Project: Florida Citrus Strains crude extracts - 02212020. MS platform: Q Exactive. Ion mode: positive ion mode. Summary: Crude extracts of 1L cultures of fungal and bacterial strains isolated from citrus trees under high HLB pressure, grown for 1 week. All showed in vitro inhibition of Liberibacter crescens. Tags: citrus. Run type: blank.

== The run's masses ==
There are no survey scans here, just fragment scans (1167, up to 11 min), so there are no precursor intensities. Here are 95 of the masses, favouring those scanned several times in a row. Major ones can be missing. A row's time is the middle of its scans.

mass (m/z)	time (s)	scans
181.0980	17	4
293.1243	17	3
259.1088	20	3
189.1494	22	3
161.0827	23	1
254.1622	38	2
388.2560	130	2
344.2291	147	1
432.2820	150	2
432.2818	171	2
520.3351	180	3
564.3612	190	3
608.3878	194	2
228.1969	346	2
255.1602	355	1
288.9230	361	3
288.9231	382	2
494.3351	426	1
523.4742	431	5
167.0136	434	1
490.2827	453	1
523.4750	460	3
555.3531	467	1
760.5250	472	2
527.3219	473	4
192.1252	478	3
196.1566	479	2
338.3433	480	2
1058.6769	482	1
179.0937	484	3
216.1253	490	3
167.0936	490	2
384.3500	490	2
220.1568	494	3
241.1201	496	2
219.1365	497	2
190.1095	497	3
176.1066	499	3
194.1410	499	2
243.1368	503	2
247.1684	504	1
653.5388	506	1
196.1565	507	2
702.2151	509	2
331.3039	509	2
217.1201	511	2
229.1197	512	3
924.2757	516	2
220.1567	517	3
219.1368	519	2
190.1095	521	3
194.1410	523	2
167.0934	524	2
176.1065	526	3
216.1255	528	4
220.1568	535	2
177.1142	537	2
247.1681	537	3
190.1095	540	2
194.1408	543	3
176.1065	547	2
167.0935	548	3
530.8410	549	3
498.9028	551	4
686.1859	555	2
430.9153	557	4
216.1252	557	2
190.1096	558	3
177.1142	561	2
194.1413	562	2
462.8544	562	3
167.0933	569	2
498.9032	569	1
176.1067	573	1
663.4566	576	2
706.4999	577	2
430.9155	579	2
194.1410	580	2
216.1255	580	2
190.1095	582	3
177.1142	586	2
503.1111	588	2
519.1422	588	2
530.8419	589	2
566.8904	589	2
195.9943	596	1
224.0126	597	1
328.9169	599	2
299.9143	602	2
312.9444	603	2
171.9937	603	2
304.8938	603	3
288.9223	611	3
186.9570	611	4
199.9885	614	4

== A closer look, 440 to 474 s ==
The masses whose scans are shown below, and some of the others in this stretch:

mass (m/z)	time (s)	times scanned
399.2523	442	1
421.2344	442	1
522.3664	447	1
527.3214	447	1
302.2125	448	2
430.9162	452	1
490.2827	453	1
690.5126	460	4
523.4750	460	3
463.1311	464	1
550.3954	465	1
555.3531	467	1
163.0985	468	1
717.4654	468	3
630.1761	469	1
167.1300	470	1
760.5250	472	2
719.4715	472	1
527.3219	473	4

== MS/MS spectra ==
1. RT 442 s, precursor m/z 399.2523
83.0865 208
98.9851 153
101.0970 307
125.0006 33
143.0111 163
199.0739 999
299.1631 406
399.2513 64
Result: [M+H]+ of Tri(butoxyethyl)phosphate (C18H39O7P); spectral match. O=P(OCCOCCCC)(OCCOCCCC)OCCOCCCC.
Peak assignments: 83.0865 C6H11+ | 98.9851 H4O4P+ | 101.0970 C6H13O+ from *CCOCCCC | 125.0006 C2H6O4P+ | 143.0111 C2H8O5P+ | 199.0739 C6H16O5P+ | 299.1631 C12H28O6P+ from *OP(=O)(OCCOCCCC)OCCOCCCC | 399.2513 C18H40O7P+ (precursor)

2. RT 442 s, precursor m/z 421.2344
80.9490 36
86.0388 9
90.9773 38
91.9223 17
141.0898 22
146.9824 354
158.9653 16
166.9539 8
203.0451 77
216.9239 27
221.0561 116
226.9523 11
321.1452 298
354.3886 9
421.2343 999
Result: Appears at about the same time as scan 1, and together they fit one molecule, C18H39O7P, as [M+H]+ there and [M+Na]+ here. So this ion is probably C18H39NaO7P+.
Peak assignments: 141.0898 C6H14NaO2+ | 146.9824 C2H5NaO4P+ | 203.0451 C6H13NaO4P+ | 221.0561 C6H15NaO5P+ | 321.1452 C12H27NaO6P+ loss of C6H12O | 421.2343 C18H39NaO7P+ (precursor)
Ranked candidates for C18H39O7P [M+Na]+: Tri(butoxyethyl)phosphate, CCCCOCCOP(=O)(OCCOCCCC)OCCOCCCC 17% | something else 83%

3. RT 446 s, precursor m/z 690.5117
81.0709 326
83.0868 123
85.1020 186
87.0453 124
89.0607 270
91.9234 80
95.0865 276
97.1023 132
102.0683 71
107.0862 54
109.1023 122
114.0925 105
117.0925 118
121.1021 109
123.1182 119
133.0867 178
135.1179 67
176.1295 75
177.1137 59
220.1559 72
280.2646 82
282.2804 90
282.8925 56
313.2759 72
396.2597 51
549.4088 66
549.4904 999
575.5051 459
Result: phosphatidylethanolamine; PE 32:1; C37H72NO8P; [M+H]+. Sum composition; the individual chains are not resolved.
Peak assignments: 81.0709 C6H9+ | 83.0868 C6H11+ | 85.1020 C6H13+ | 87.0453 C4H7O2+ | 95.0865 C7H11+ | 97.1023 C7H13+ | 107.0862 C8H11+ | 109.1023 C8H13+ | 114.0925 C6H12NO+ | 117.0925 C6H13O2+ | 121.1021 C9H13+ | 123.1182 C9H15+ | 135.1179 C10H15+ | 176.1295 C8H18NO3+ | 220.1559 C10H22NO4+ | 280.2646 C18H34NO+ | 282.2804 C18H36NO+ | 313.2759 C19H37O3+ | 549.4904 C35H65O4+ loss of C2H8NO4P

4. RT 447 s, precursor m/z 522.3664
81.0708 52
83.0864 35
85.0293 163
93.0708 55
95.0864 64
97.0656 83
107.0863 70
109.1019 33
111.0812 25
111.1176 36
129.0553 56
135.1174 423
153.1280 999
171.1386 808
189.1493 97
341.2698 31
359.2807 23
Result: Likely formula C26H48O9 ([M+NH4]+, ion C26H52NO9+). (p = 1.00). Likely class: Fatty Acyls.
Peak assignments: 81.0708 C6H9+ | 85.0293 C4H5O2+ | 93.0708 C7H9+ | 95.0864 C7H11+ | 97.0656 C6H9O+ | 107.0863 C8H11+ | 129.0553 C6H9O3+ | 135.1174 C10H15+ | 153.1280 C10H17O+ | 171.1386 C10H19O2+ | 189.1493 C10H21O3+

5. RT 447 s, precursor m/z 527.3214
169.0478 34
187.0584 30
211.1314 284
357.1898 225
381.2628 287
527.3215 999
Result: [M+Na]+ of C26H48O9: Rha-C10-C10, CCCCCCCC(CC(=O)O)OC(=O)CC(CCCCCCC)OC1OC(C)C(O)C(O)C1O, or an isomer much like it. (p = 0.94). Likely class: Fatty Acyls.
Peak assignments: 169.0478 C6H10NaO4+ | 187.0584 C6H12NaO5+ | 211.1314 C10H20NaO3+ | 357.1898 C16H30NaO7+ loss of C10H18O2 | 381.2628 C20H38NaO5+ loss of C6H10O4 | 527.3215 C26H48NaO9+ (precursor)
Ranked candidates for C26H48O9 [M+Na]+: Rha-C10-C10, CCCCCCCC(CC(=O)O)OC(=O)CC(CCCCCCC)OC1OC(C)C(O)C(O)C1O 40% | something else 60%

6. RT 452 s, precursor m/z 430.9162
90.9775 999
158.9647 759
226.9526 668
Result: Likely salt cluster ion. (p = 0.84)

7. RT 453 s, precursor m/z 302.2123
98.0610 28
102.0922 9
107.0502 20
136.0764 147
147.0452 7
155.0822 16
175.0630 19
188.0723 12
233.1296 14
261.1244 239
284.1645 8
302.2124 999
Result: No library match. No confident formula. Low-mass fragments fit 136.0764 C8H10NO+, 107.0502 C7H7O+, 98.0610 C5H8NO+.

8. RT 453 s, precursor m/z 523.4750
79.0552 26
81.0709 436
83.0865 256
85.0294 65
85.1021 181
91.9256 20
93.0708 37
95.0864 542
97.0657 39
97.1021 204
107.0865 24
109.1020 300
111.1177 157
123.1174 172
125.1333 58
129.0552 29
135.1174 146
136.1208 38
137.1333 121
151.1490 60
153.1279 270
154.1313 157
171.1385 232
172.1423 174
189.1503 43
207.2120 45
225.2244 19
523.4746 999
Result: Best ion formula, uncertain: C33H63O4+. (p = 0.66).
Peak assignments: 79.0552 C6H7+ | 81.0709 C6H9+ | 83.0865 C6H11+ | 85.0294 C4H5O2+ | 85.1021 C6H13+ | 93.0708 C7H9+ | 95.0864 C7H11+ | 97.0657 C6H9O+ | 97.1021 C7H13+ | 107.0865 C8H11+ | 109.1020 C8H13+ | 111.1177 C8H15+ | 123.1174 C9H15+ | 125.1333 C9H17+ | 129.0552 C6H9O3+ | 135.1174 C10H15+ | 137.1333 C10H17+ | 151.1490 C11H19+ | 153.1279 C10H17O+ | 171.1385 C10H19O2+ | 189.1503 C10H21O3+ | 207.2120 C15H27+ | 523.4746 C33H63O4+ (precursor)

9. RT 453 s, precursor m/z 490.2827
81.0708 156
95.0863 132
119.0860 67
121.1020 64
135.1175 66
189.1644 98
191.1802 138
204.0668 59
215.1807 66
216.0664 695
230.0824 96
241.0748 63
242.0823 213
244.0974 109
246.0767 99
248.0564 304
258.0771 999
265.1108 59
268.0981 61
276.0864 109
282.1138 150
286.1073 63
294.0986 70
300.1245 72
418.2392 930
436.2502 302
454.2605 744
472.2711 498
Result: Ion formula C27H40NO7+; adduct and structure open. (p = 0.99).
Peak assignments: 81.0708 C6H9+ | 95.0863 C7H11+ | 119.0860 C9H11+ | 121.1020 C9H13+ | 135.1175 C10H15+ | 189.1644 C14H21+ | 191.1802 C14H23+ | 204.0668 C11H10NO3+ | 215.1807 C16H23+ | 216.0664 C12H10NO3+ | 230.0824 C13H12NO3+ | 242.0823 C14H12NO3+ | 244.0974 C14H14NO3+ | 246.0767 C13H12NO4+ | 248.0564 C12H10NO5+ | 258.0771 C14H12NO4+ | 268.0981 C16H14NO3+ | 294.0986 C14H16NO6+ loss of C13H24O | 300.1245 C17H18NO4+ loss of C10H22O3 | 418.2392 C27H32NO3+ | 436.2502 C27H34NO4+ loss of 3 H2O | 454.2605 C27H36NO5+ loss of 2 H2O | 472.2711 C27H38NO6+ loss of H2O

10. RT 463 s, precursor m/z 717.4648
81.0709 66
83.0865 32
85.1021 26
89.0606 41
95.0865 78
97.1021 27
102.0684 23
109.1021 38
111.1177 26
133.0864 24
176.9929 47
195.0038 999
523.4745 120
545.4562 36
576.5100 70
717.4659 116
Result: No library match. No confident formula. Low-mass fragments fit 95.0865 C7H11+, 81.0709 C6H9+.

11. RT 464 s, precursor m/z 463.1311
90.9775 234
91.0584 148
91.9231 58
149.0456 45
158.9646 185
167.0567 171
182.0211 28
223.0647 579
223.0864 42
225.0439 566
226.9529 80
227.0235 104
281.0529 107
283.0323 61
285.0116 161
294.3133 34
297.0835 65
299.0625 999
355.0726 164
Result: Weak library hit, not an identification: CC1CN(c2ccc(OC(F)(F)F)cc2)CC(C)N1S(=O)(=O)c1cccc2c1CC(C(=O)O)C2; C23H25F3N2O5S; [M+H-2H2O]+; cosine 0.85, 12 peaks. No confident formula.

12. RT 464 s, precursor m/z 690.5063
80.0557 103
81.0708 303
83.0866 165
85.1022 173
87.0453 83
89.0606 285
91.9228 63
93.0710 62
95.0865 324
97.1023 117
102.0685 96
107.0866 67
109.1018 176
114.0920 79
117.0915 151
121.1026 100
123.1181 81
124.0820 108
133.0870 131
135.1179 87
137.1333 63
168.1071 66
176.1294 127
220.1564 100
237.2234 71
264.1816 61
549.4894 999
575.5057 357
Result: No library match. No confident formula. Low-mass fragments fit 137.1333 C10H17+, 135.1179 C10H15+, 133.0870 C6H13O3+, 117.0915 C6H13O2+, 114.0920 C6H12NO+, 109.1018 C8H13+, 107.0866 C8H11+, 95.0865 C7H11+, 93.0710 C7H9+, 89.0606 C4H9O2+, 81.0708 C6H9+.

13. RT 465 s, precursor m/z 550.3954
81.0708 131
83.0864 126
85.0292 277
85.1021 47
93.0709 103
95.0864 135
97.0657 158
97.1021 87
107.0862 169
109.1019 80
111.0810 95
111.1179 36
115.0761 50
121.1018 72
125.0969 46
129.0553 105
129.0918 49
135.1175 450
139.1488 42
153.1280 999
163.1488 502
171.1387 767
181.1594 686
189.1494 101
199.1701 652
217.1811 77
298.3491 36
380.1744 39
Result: Likely formula C28H52O9 ([M+NH4]+, ion C28H56NO9+). (p = 0.97). Likely class: Fatty Acyls.
Peak assignments: 81.0708 C6H9+ | 83.0864 C6H11+ | 85.0292 C4H5O2+ | 85.1021 C6H13+ | 93.0709 C7H9+ | 95.0864 C7H11+ | 97.0657 C6H9O+ | 97.1021 C7H13+ | 107.0862 C8H11+ | 109.1019 C8H13+ | 111.0810 C7H11O+ | 115.0761 C6H11O2+ | 121.1018 C9H13+ | 125.0969 C8H13O+ | 129.0553 C6H9O3+ | 129.0918 C7H13O2+ | 135.1175 C10H15+ | 139.1488 C10H19+ | 153.1280 C10H17O+ | 163.1488 C12H19+ | 171.1387 C10H19O2+ | 181.1594 C12H21O+ | 189.1494 C10H21O3+ | 199.1701 C12H23O2+ | 217.1811 C12H25O3+
Ranked candidates for C28H52O9 [M+NH4]+: CCCCCCCCCC(CC(=O)OC(CCCCCCC)CC(=O)O)OC1OC(C)C(O)C(O)C1O 26% | CCCCCCCCCC(CC(=O)O)OC(=O)CC(CCCCCCC)OC1OC(C)C(O)C(O)C1O 25% | something else 49%

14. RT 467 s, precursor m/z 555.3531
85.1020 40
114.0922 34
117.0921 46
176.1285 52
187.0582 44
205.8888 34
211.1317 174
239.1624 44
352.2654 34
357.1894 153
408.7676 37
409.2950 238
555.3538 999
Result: [M+Na]+ of C28H52O9; a weak lead is CCCCCCCCCC(CC(=O)O)OC(=O)CC(CCCCCCC)OC1OC(C)C(O)C(O)C1O or something close to it. (p = 0.52). Likely class: Fatty Acyls.
Peak assignments: 85.1020 C6H13+ | 117.0921 C6H13O2+ | 187.0582 C6H12NaO5+ | 211.1317 C10H20NaO3+ | 239.1624 C12H24NaO3+ | 357.1894 C16H30NaO7+ loss of C12H22O2 | 409.2950 C22H42NaO5+ loss of C6H10O4 | 555.3538 C28H52NaO9+ (precursor)
Ranked candidates for C28H52O9 [M+Na]+: CCCCCCCCCC(CC(=O)O)OC(=O)CC(CCCCCCC)OC1OC(C)C(O)C(O)C1O 35% | CCCCCCCCCC(CC(=O)OC(CCCCCCC)CC(=O)O)OC1OC(C)C(O)C(O)C1O 5% | something else 60%

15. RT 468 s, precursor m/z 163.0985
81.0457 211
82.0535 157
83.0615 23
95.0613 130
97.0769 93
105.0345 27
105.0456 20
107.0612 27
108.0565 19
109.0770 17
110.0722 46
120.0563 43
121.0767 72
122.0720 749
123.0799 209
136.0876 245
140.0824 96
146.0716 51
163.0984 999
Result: Ion formula C8H11N4+; adduct and structure open. (p = 1.00).
Peak assignments: 81.0457 C4H5N2+ loss of C4H6N2 | 95.0613 C5H7N2+ loss of C3H4N2 | 97.0769 C5H9N2+ loss of C3H2N2 | 110.0722 C5H8N3+ loss of C3H3N | 120.0563 C6H6N3+ loss of C2H5N | 121.0767 C7H9N2+ loss of CH2N2 | 122.0720 C6H8N3+ loss of C2H3N | 123.0799 C6H9N3+• | 136.0876 C7H10N3+ loss of HCN | 146.0716 C8H8N3+ loss of NH3 | 163.0984 C8H11N4+ (precursor)

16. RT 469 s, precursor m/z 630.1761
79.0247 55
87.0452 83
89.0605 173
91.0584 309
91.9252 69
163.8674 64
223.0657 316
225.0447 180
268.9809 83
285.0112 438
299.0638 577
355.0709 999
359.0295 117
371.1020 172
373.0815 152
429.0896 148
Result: Likely siloxane background ion. (p = 0.95)

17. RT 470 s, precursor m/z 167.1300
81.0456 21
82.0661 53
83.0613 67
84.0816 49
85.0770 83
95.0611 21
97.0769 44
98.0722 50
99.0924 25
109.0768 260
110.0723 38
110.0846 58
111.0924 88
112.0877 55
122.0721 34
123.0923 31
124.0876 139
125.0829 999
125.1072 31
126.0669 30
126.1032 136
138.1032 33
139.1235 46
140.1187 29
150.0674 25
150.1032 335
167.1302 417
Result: Likely formula C8H14N4 ([M+H]+, ion C8H15N4+). (p = 0.89).
Peak assignments: 82.0661 C5H8N+ loss of C3H7N3 | 83.0613 C4H7N2+ loss of C4H8N2 | 84.0816 C5H10N+ loss of C3H5N3 | 85.0770 C4H9N2+ loss of C4H6N2 | 97.0769 C5H9N2+ loss of C3H6N2 | 98.0722 C4H8N3+ loss of C4H7N | 109.0768 C6H9N2+ loss of C2H6N2 | 111.0924 C6H11N2+ loss of C2H4N2 | 112.0877 C5H10N3+ loss of C3H5N | 124.0876 C6H10N3+ loss of C2H5N | 125.0829 C5H9N4+ loss of C3H6 | 126.1032 C6H12N3+ loss of C2H3N | 150.1032 C8H12N3+ loss of NH3 | 167.1302 C8H15N4+ (precursor)

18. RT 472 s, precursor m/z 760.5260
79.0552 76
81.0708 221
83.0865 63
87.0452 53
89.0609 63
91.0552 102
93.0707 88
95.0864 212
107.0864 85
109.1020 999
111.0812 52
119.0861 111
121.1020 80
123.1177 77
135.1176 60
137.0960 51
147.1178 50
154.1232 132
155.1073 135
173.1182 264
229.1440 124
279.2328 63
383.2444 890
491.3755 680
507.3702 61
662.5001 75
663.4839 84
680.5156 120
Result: Best ion formula, uncertain: C40H74NO12+. (p = 0.63).
Peak assignments: 79.0552 C6H7+ | 81.0708 C6H9+ | 83.0865 C6H11+ | 87.0452 C4H7O2+ | 89.0609 C4H9O2+ | 91.0552 C7H7+ | 93.0707 C7H9+ | 95.0864 C7H11+ | 107.0864 C8H11+ | 109.1020 C8H13+ | 111.0812 C7H11O+ | 119.0861 C9H11+ | 121.1020 C9H13+ | 123.1177 C9H15+ | 135.1176 C10H15+ | 137.0960 C9H13O+ | 147.1178 C11H15+ | 154.1232 C9H16NO+ | 155.1073 C9H15O2+ | 173.1182 C9H17O3+ | 229.1440 C12H21O4+ | 279.2328 C18H31O2+ | 383.2444 C21H35O6+ | 491.3755 C30H51O5+ | 507.3702 C30H51O6+ | 680.5156 C39H70NO8+ loss of CH4O4

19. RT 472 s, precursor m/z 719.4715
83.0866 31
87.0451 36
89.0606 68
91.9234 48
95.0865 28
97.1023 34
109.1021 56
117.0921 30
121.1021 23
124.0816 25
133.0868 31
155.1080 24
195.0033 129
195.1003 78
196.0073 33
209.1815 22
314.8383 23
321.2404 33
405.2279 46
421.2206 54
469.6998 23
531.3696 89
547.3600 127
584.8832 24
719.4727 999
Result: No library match. No confident formula. Low-mass fragments fit 155.1080 C9H15O2+, 133.0868 C6H13O3+, 121.1021 C9H13+, 117.0921 C6H13O2+, 109.1021 C8H13+, 97.1023 C7H13+, 95.0865 C7H11+, 89.0606 C4H9O2+, 87.0451 C4H7O2+.

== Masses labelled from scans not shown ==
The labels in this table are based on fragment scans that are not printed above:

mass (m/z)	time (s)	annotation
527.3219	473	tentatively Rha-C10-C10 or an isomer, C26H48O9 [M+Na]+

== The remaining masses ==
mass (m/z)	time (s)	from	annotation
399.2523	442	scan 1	putatively Tri(butoxyethyl)phosphate, C18H39O7P [M+H]+, usually a lab contaminant
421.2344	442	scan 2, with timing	probably [M+Na]+ of the molecule that gives 399.2523 (putatively Tri(butoxyethyl)phosphate), usually a lab contaminant
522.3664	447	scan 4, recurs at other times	probably C26H48O9 [M+NH4]+ (perhaps background, or a peak's tail)
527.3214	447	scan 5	Rha-C10-C10 or an isomer, C26H48O9 [M+Na]+
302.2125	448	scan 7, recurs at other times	unassigned (perhaps background, or a peak's tail)
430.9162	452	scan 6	probably a salt cluster ion
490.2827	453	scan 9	C27H40NO7+
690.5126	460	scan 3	PE 32:1, C37H72NO8P [M+H]+
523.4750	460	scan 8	tentatively C33H63O4+
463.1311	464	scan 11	unassigned
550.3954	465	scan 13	probably C28H52O9 [M+NH4]+
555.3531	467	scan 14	tentatively CCCCCCCCCC(CC(=O)O)OC(=O)CC(CCCCCCC)OC1OC(C)C(O)C(O)C1O or an isomer, C28H52O9 [M+Na]+
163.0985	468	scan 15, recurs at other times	C8H11N4+ (perhaps background, or a peak's tail)
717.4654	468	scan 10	unassigned
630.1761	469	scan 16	probably a siloxane background ion
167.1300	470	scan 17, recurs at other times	probably C8H14N4 [M+H]+ (perhaps background, or a peak's tail)
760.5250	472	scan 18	tentatively C40H74NO12+
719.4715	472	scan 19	unassigned

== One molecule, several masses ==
- At 442 s, 2 masses probably come from one molecule, putatively Tri(butoxyethyl)phosphate (C18H39O7P), usually a lab contaminant: 399.2523 [M+H]+ and 421.2344 [M+Na]+.